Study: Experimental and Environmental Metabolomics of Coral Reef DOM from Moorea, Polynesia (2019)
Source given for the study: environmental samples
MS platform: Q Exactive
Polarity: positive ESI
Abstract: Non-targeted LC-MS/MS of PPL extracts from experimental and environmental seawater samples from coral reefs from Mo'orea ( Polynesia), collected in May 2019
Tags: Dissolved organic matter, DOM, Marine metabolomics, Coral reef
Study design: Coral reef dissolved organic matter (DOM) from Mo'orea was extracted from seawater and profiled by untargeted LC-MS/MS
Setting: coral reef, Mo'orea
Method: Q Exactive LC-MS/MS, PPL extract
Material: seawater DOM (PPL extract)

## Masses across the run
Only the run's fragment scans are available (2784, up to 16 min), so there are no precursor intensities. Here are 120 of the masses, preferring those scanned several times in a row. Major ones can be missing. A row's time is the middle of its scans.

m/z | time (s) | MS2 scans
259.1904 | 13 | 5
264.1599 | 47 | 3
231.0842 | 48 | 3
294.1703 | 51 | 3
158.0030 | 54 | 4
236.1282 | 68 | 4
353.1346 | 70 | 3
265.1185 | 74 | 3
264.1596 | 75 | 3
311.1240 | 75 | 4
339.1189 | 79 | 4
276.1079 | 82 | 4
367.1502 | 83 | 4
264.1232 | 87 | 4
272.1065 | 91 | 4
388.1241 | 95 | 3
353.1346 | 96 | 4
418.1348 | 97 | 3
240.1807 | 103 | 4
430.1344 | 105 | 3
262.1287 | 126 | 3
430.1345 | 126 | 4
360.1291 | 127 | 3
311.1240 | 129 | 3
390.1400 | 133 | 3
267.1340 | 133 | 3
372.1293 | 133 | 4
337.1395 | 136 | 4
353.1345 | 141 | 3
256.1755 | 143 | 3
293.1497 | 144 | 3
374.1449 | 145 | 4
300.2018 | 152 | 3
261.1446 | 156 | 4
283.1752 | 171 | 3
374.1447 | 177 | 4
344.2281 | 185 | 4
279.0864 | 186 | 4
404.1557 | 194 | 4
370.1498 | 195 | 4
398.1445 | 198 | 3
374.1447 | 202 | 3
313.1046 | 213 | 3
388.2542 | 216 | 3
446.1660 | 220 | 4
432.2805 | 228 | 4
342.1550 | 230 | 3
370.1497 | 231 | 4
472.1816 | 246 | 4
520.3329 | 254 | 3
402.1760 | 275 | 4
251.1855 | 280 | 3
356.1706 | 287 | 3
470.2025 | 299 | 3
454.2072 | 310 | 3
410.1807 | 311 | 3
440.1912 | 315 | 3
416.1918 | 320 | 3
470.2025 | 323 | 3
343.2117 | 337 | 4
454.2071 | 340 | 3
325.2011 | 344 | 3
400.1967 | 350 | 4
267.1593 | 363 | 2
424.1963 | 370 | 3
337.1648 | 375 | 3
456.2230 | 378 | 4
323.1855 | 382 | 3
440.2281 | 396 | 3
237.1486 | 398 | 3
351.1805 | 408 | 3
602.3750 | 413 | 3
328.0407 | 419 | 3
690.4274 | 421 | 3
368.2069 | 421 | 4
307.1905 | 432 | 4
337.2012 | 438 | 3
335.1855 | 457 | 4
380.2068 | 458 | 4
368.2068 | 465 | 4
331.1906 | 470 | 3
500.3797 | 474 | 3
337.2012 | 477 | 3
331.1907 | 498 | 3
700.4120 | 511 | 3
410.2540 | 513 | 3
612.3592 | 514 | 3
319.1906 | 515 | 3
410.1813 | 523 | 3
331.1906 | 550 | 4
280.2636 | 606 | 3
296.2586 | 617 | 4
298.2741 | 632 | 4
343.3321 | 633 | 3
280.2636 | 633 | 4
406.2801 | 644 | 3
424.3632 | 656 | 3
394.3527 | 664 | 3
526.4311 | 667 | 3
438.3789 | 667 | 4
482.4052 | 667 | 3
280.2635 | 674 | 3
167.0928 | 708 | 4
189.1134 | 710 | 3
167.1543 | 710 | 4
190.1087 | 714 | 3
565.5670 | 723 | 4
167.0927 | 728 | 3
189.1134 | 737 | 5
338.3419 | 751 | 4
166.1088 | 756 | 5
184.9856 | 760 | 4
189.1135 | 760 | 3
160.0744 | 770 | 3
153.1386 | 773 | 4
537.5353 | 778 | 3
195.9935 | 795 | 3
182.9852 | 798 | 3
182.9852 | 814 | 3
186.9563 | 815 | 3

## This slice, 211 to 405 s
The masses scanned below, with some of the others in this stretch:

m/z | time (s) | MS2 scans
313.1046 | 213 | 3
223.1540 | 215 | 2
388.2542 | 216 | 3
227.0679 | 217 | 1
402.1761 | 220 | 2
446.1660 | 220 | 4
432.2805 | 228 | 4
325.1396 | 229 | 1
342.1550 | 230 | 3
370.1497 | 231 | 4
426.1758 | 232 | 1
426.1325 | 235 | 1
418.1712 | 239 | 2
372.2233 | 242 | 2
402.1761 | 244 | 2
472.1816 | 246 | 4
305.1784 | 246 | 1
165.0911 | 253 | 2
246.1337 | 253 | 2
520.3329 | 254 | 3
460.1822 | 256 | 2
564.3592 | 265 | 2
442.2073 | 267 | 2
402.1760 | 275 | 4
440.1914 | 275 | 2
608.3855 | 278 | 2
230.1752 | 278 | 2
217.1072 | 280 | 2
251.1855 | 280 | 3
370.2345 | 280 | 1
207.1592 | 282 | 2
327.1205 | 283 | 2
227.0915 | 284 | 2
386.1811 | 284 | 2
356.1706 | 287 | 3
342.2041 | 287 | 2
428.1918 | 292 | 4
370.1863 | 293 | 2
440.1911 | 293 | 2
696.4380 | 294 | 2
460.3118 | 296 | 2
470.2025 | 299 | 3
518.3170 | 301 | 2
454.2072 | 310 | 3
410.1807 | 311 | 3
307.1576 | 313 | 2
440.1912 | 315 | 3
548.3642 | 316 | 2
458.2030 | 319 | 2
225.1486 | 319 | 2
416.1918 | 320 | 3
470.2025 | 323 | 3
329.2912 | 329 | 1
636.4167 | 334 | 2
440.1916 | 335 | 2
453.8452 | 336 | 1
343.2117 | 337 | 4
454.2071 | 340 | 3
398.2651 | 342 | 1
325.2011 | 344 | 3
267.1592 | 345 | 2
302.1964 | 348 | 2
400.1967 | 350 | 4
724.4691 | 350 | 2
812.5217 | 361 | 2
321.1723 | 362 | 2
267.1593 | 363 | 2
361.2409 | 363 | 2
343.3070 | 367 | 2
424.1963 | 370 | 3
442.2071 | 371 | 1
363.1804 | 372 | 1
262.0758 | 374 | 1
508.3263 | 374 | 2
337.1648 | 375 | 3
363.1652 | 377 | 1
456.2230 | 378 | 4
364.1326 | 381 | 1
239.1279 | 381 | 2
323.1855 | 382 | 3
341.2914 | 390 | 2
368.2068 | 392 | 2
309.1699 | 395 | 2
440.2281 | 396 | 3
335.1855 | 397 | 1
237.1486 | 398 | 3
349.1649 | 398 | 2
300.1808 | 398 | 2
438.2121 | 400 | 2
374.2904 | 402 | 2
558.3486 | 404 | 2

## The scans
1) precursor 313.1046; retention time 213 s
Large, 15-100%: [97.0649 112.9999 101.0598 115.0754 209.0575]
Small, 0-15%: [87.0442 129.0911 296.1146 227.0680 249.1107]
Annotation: Low-mass fragments fit 129.0911 C7H13O2+, 115.0754 C6H11O2+, 101.0598 C5H9O2+, 97.0649 C6H9O+, 87.0442 C4H7O2+. Candidate ion formulas, none certain: C11H22O8P+ 0.42; C16H18NaO5+ 0.13.

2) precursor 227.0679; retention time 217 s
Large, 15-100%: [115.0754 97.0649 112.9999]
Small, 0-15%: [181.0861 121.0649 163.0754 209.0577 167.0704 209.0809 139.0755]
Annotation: Candidate ion formulas, none certain: C7H16O6P+ 0.82; C12H12NaO3+ 0.12. The first would be C7H15O6P as [M+H]+. Assuming C7H16O6P+: fragments: 209.0577 C7H14O5P+, 115.0754 C6H11O2+, 112.9999 CH6O4P+, 97.0649 C6H9O+.

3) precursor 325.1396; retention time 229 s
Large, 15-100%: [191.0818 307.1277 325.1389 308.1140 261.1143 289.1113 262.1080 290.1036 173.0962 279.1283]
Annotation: Likely Quinoxalinedione + 2Methyl +, Cc1cc2[nH]c(=O)c(=O)n(CC(O)C(O)C(O)CO)c2cc1C or a close isomer (C15H20N2O6, [M+H]+). (p = 0.76).
Peaks:
  m/z 173.0962 C12H13O+
  m/z 191.0818 C10H11N2O2+
  m/z 262.1080 C14H16NO4+ (loss of CH5NO2)
  m/z 290.1036 C15H16NO5+ (loss of H2O + NH3)
  m/z 308.1140 C15H18NO6+ (loss of NH3)
  m/z 325.1389 C15H21N2O6+ precursor
Structure candidates for C15H20N2O6 [M+H]+, most likely first:
  Quinoxalinedione + 2Methyl +, Cc1cc2[nH]c(=O)c(=O)n(CC(O)C(O)C(O)CO)c2cc1C: 0.27
  not listed: 0.73

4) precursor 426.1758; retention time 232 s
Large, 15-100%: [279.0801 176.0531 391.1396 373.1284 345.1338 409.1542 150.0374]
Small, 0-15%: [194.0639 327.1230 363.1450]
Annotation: Ion formula probably C20H28NO9+.

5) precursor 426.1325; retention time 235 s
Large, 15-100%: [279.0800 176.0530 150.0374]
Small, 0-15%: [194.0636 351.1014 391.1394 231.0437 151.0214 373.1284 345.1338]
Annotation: Ion formula probably C18H24N3O7S+. (p = 0.51).
Peaks:
  m/z 150.0374 C8H8NS+
  m/z 151.0214 C8H7OS+
  m/z 176.0530 C10H10NS+
  m/z 194.0636 C10H12NOS+
  m/z 279.0800 C13H15N2O3S+
  m/z 351.1014 C16H19N2O5S+ (loss of C2H5NO2)
Structure candidates for C18H23N3O7S [M+H]+, most likely first:
  NC(CCC(=O)NC(CSCC(=O)c1ccccc1)C(=O)NCC(=O)O)C(=O)O: 0.15
  not listed: 0.85

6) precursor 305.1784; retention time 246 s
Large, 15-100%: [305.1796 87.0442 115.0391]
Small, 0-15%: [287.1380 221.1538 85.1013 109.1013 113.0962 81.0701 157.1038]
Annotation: Low-mass fragments fit 115.0391 C5H7O3+, 113.0962 C7H13O+, 109.1013 C8H13+, 87.0442 C4H7O2+, 85.1013 C6H13+, 81.0701 C6H9+.

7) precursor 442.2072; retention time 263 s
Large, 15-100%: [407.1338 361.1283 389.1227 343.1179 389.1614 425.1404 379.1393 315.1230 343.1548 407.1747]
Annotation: C21H32NO9+; most likely C21H28O9 as [M+NH4]+. No structure assigned. (p = 0.92).
Peaks:
  m/z 315.1230 C18H19O5+
  m/z 343.1179 C19H19O6+
  m/z 343.1548 C20H23O5+
  m/z 361.1283 C19H21O7+
  m/z 379.1393 C19H23O8+

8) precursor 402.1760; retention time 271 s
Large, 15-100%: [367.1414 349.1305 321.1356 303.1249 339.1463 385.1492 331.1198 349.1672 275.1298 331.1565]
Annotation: Ion formula C18H28NO9+; adduct and structure open. This scan alone may not settle the call.

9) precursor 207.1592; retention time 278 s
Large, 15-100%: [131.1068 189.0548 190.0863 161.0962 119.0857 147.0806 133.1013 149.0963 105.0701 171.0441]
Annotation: C10H23O4+; most likely C10H22O4 as [M+H]+. No structure assigned. Some main peaks are unassigned, so the spectrum may be mixed.

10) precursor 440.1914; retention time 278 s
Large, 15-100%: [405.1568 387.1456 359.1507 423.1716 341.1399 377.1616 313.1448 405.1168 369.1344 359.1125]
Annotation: C21H30NO9+; most likely C21H26O9 as [M+NH4]+. No structure assigned.

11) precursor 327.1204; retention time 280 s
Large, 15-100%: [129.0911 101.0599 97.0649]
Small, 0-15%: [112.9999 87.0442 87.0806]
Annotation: Low-mass fragments fit 129.0911 C7H13O2+, 101.0599 C5H9O2+, 97.0649 C6H9O+, 87.0442 C4H7O2+. Candidate ion formulas, none certain: C17H20NaO5+ 0.12.

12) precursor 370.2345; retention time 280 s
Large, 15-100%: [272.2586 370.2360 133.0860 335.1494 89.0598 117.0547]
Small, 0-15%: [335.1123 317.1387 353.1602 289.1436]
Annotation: Losses from the precursor: H3PO4 to 272.2586. Low-mass fragments fit 133.0860 C6H13O3+, 117.0547 C5H9O3+, 89.0598 C4H9O2+. Possible markers: 133.0860 (polyethylene glycol unit), 89.0598 (polyethylene glycol unit).

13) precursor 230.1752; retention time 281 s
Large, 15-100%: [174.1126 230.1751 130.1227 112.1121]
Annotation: [M+H]+ of C12H23NO3, probably Icaridin, CCC(C)OC(=O)N1CCCCC1CCO. (p = 0.81). Class: Piperidines.
Peaks:
  m/z 112.1121 C7H14N+
  m/z 130.1227 C7H16NO+ from *N1CCCCC1CCO
  m/z 174.1126 C8H16NO3+ from *OC(=O)N1CCCCC1CCO
  m/z 230.1751 C12H24NO3+ precursor
Structure candidates for C12H23NO3 [M+H]+, most likely first:
  Icaridin, CCC(C)OC(=O)N1CCCCC1CCO: 0.81
  not listed: 0.19

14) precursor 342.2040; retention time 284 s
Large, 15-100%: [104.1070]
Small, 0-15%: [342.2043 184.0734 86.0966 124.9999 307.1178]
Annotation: C14H33NO6P+; most likely C14H32NO6P as [M+H]+. No structure assigned. (p = 0.81). Class: Glycerophospholipids.
Peaks:
  m/z 86.0966 C5H12N+
  m/z 104.1070 C5H14NO+
  m/z 124.9999 C2H6O4P+
  m/z 184.0734 C5H15NO4P+
  m/z 342.2043 C14H33NO6P+ precursor
Structure candidates, most likely first:
  CCCCCCOCC(O)COP(=O)([O-])OCC[N+](C)(C)C as [M+H]+ (in silico): 0.14
  CCCOCC(COP(=O)(O)OCC[N+](C)(C)C)OCCC as [M+H]+: 0.05
  CCCCCCOC(CO)COP(=O)([O-])OCC[N+](C)(C)C as [M+H]+ (in silico): 0.03
  not listed: 0.78

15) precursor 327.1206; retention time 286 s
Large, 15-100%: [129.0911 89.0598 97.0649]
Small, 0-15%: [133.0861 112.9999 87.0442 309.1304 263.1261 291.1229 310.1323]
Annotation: Low-mass fragments fit 133.0861 C6H13O3+, 129.0911 C7H13O2+, 97.0649 C6H9O+, 89.0598 C4H9O2+, 87.0442 C4H7O2+. Possible markers: 89.0598 (polyethylene glycol unit). Candidate ion formulas, none certain: C17H20NaO5+ 0.11.

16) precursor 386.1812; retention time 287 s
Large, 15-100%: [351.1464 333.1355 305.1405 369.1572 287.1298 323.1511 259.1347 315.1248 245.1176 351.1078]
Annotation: Ion formula C18H28NO8+; adduct and structure open. This scan alone may not settle the call.

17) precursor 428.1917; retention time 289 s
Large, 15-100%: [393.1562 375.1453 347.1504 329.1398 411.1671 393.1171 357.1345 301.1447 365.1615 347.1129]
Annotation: C20H30NO9+; most likely C20H26O9 as [M+NH4]+. No structure assigned.

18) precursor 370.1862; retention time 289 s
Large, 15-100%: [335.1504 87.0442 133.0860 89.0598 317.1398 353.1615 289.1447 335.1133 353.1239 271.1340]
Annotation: C18H28NO7+; most likely C18H24O7 as [M+NH4]+. No structure assigned. (p = 0.98).
Peaks:
  m/z 87.0442 C4H7O2+
  m/z 89.0598 C4H9O2+
  m/z 133.0860 C6H13O3+
  m/z 271.1340 C17H19O3+
  m/z 289.1447 C17H21O4+

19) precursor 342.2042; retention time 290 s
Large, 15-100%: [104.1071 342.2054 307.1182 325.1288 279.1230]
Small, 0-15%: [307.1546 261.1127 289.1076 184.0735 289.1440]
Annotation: Reads as metal adduct ion. (p = 0.65)

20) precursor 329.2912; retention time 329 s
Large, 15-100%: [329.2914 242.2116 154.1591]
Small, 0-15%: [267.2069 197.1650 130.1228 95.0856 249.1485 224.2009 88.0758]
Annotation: Low-mass fragments fit 154.1591 C10H20N+, 130.1228 C7H16NO+, 95.0856 C7H11+, 88.0758 C4H10NO+. Candidate ion formulas, none certain: C17H37N4O2+ 0.23.

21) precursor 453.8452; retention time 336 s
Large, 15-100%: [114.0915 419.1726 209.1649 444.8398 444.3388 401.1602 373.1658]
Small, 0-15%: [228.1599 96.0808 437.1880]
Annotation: Low-mass fragments fit 114.0915 C6H12NO+, 96.0808 C6H10N+.

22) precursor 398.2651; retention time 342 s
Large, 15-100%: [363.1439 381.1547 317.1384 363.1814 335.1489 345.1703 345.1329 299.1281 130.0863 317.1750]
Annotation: Low-mass fragments fit 130.0863 C6H12NO2+.

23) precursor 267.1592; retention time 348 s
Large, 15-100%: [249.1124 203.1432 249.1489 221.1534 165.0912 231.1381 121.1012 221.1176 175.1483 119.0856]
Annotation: Ion formula C15H23O4+; adduct and structure open. (p = 1.00).
Peaks:
  m/z 119.0856 C9H11+
  m/z 121.1012 C9H13+
  m/z 165.0912 C10H13O2+
  m/z 175.1483 C13H19+ (loss of C2H4O4)
  m/z 203.1432 C14H19O+ (loss of CH2O2 + H2O)
  m/z 221.1176 C13H17O3+ (loss of C2H6O)
  m/z 221.1534 C14H21O2+ (loss of CH2O2)
  m/z 231.1381 C15H19O2+ (loss of 2 H2O)
  m/z 249.1489 C15H21O3+ (loss of H2O)

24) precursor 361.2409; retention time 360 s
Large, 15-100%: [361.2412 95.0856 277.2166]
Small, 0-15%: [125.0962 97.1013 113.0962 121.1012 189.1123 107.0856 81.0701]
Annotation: Candidate ion formulas, none certain: C19H37O4S+ 0.57. The first would be C19H36O4S as [M+H]+. Assuming C19H37O4S+: fragments: 277.2166 C18H29O2+, 189.1123 C9H17O4+, 125.0962 C8H13O+, 121.1012 C9H13+, 113.0962 C7H13O+, 107.0856 C8H11+, 97.1013 C7H13+, 95.0856 C7H11+, 81.0701 C6H9+.

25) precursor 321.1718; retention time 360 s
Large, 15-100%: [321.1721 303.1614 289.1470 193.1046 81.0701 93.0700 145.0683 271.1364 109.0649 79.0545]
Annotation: Losses from the precursor: H2O to 303.1614, CH4O to 289.1470. Low-mass fragments fit 109.0649 C7H9O+, 93.0700 C7H9+, 81.0701 C6H9+, 79.0545 C6H7+.

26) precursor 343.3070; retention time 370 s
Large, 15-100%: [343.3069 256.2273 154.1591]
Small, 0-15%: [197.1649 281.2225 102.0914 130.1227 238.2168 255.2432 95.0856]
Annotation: Low-mass fragments fit 154.1591 C10H20N+, 130.1227 C7H16NO+, 102.0914 C5H12NO+, 95.0856 C7H11+. Candidate ion formulas, none certain: C18H39N4O2+ 0.39.

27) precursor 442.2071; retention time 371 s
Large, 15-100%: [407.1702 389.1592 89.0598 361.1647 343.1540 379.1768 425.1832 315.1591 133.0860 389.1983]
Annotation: C21H32NO9+; most likely C21H28O9 as [M+NH4]+. No structure assigned. This scan alone may not settle the call. (p = 0.92).
Peaks:
  m/z 89.0598 C4H9O2+
  m/z 133.0860 C6H13O3+
  m/z 315.1591 C19H23O4+
  m/z 343.1540 C20H23O5+
  m/z 361.1647 C20H25O6+
  m/z 389.1592 C21H25O7+ (loss of 2 H2O + NH3)
  m/z 407.1702 C21H27O8+ (loss of H2O + NH3)

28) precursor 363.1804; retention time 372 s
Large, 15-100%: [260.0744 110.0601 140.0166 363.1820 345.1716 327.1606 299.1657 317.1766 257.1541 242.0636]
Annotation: Ion formula C20H27O6+; adduct and structure open. (p = 1.00).
Peaks:
  m/z 257.1541 C17H21O2+
  m/z 363.1820 C20H27O6+ precursor

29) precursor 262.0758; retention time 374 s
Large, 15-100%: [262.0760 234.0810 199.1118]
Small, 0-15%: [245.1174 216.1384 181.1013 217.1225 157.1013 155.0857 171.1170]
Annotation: Likely calcium adduct ion: CaC9H19N2O2Cl+. (p = 0.58)

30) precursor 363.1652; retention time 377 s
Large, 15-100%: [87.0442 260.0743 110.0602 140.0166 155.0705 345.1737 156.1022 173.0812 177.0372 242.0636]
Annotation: Ion formula probably C16H27O9+. This scan alone may not settle the call. Some main peaks are unassigned, so the spectrum may be mixed.

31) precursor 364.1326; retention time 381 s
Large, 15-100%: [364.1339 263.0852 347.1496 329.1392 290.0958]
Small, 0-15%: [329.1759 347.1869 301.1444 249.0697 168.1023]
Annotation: Reads as metal adduct ion. (p = 0.56)

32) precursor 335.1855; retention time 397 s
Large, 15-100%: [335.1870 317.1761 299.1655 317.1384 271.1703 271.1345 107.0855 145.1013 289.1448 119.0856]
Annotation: Ion formula C19H27O5+; adduct and structure open. (p = 1.00).
Peaks:
  m/z 107.0855 C8H11+
  m/z 119.0856 C9H11+
  m/z 145.1013 C11H13+
  m/z 271.1703 C18H23O2+ (loss of CH2O2 + H2O)
  m/z 335.1870 C19H27O5+ precursor

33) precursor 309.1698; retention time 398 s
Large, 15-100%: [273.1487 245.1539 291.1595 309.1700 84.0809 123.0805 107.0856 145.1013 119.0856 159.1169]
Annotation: Losses from the precursor: H2O to 291.1595, 2 H2O to 273.1487, CH2O2 + H2O to 245.1539. Low-mass fragments fit 159.1169 C12H15+, 145.1013 C11H13+, 123.0805 C8H11O+, 119.0856 C9H11+, 107.0856 C8H11+, 84.0809 C5H10N+. Possible markers: 84.0809 (lysine or pipecolate immonium).

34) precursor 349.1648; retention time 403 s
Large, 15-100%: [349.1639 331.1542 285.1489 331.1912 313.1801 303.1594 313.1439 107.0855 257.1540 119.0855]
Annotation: C19H25O6+; most likely C19H24O6 as [M+H]+. No structure assigned. (p = 0.87).
Peaks:
  m/z 107.0855 C8H11+
  m/z 119.0855 C9H11+
  m/z 257.1540 C17H21O2+ (loss of C2H4O4)
  m/z 285.1489 C18H21O3+ (loss of CH2O2 + H2O)
  m/z 303.1594 C18H23O4+ (loss of CH2O2)
  m/z 313.1439 C19H21O4+ (loss of 2 H2O)
  m/z 331.1542 C19H23O5+ (loss of H2O)
  m/z 349.1639 C19H25O6+ precursor

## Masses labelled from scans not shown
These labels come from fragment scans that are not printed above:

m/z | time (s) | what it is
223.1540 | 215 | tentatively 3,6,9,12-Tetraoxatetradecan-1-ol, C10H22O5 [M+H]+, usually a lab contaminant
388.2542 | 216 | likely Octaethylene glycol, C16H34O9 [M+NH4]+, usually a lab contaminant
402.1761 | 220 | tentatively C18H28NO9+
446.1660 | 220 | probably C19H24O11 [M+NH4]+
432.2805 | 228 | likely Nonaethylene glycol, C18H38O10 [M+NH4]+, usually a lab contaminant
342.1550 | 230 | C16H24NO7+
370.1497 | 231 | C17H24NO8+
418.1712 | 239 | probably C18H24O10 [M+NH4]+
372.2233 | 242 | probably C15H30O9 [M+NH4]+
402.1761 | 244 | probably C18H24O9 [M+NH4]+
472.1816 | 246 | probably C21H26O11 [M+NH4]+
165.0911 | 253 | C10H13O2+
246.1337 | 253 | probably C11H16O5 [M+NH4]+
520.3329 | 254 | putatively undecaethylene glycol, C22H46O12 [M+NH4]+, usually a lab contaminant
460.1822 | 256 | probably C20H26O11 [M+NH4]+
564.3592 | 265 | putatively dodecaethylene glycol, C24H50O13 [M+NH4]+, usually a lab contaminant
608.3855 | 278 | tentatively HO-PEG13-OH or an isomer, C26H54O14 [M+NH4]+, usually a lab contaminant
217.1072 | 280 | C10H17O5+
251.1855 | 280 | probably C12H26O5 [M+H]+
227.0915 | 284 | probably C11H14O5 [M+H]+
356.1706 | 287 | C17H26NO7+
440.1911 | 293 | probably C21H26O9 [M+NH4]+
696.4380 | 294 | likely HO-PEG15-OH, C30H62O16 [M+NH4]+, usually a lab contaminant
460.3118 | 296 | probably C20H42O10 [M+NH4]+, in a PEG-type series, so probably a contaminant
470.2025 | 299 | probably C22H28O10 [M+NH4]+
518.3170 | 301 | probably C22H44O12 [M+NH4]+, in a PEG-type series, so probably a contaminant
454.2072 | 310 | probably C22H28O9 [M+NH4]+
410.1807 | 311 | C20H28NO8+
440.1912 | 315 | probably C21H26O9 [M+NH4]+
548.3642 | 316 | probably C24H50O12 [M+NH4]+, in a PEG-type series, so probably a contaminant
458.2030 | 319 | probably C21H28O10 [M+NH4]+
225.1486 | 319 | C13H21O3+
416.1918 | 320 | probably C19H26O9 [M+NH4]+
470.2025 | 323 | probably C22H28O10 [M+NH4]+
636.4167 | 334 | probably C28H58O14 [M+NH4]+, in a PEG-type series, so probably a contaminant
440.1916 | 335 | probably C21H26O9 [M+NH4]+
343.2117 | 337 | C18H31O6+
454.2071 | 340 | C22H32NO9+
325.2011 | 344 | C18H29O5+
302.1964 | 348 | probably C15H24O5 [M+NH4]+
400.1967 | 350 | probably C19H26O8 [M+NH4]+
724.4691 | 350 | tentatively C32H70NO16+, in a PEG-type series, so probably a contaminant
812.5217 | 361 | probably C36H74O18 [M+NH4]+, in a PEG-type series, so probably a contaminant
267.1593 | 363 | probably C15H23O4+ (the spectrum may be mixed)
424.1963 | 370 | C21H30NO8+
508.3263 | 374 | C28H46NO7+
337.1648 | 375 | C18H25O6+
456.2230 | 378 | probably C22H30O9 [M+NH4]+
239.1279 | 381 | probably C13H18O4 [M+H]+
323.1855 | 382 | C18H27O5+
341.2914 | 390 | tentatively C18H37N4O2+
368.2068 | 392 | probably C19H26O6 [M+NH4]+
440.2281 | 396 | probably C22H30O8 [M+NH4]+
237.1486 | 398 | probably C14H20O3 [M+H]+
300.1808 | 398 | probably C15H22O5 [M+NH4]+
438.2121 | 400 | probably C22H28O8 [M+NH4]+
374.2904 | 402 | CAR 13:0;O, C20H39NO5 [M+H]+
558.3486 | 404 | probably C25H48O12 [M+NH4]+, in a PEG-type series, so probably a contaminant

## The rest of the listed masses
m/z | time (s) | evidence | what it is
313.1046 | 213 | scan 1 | not assigned
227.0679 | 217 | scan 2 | not assigned
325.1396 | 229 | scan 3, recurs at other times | likely Quinoxalinedione + 2Methyl + or an isomer, C15H20N2O6 [M+H]+ (perhaps background, or a peak's tail)
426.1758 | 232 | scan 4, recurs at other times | tentatively C20H28NO9+ (perhaps background, or a peak's tail)
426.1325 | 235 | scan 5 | tentatively C18H24N3O7S+
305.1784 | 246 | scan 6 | not assigned
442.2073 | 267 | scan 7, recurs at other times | probably C21H28O9 [M+NH4]+ (perhaps background, or a peak's tail)
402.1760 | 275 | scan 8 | probably C18H28NO9+
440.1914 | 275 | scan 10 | probably C21H26O9 [M+NH4]+
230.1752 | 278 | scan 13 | likely Icaridin, C12H23NO3 [M+H]+
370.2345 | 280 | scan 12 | not assigned
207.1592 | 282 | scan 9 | probably C10H22O4 [M+H]+ (the spectrum may be mixed)
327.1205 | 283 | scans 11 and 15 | not assigned
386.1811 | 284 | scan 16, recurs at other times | probably C18H28NO8+ (perhaps background, or a peak's tail)
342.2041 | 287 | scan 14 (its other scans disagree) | probably C14H32NO6P [M+H]+
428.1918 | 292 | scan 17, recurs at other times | probably C20H26O9 [M+NH4]+ (perhaps background, or a peak's tail)
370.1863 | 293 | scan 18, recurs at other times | probably C18H24O7 [M+NH4]+ (perhaps background, or a peak's tail)
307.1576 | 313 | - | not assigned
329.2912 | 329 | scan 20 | not assigned
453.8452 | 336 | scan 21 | not assigned
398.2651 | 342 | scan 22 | not assigned
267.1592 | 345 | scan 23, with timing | probably [M+H-H2O]+ of the molecule that gives 302.1964 (C15H24O5)
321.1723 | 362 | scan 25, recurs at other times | not assigned (perhaps background, or a peak's tail)
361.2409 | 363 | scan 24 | not assigned
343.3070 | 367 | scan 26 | not assigned
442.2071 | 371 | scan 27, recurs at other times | probably C21H28O9 [M+NH4]+ (perhaps background, or a peak's tail)
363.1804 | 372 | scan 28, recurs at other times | C20H27O6+ (perhaps background, or a peak's tail)
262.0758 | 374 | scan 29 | probably a calcium adduct ion
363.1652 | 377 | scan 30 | tentatively C16H27O9+ (the spectrum may be mixed)
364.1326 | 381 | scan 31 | probably a metal adduct ion
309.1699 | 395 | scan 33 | not assigned
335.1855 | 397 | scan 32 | C19H27O5+
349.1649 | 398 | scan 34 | probably C19H24O6 [M+H]+

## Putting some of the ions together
- At 348 s, 2 masses probably come from one molecule, C15H24O5: 302.1964 [M+NH4]+ and 267.1592 [M+H-H2O]+.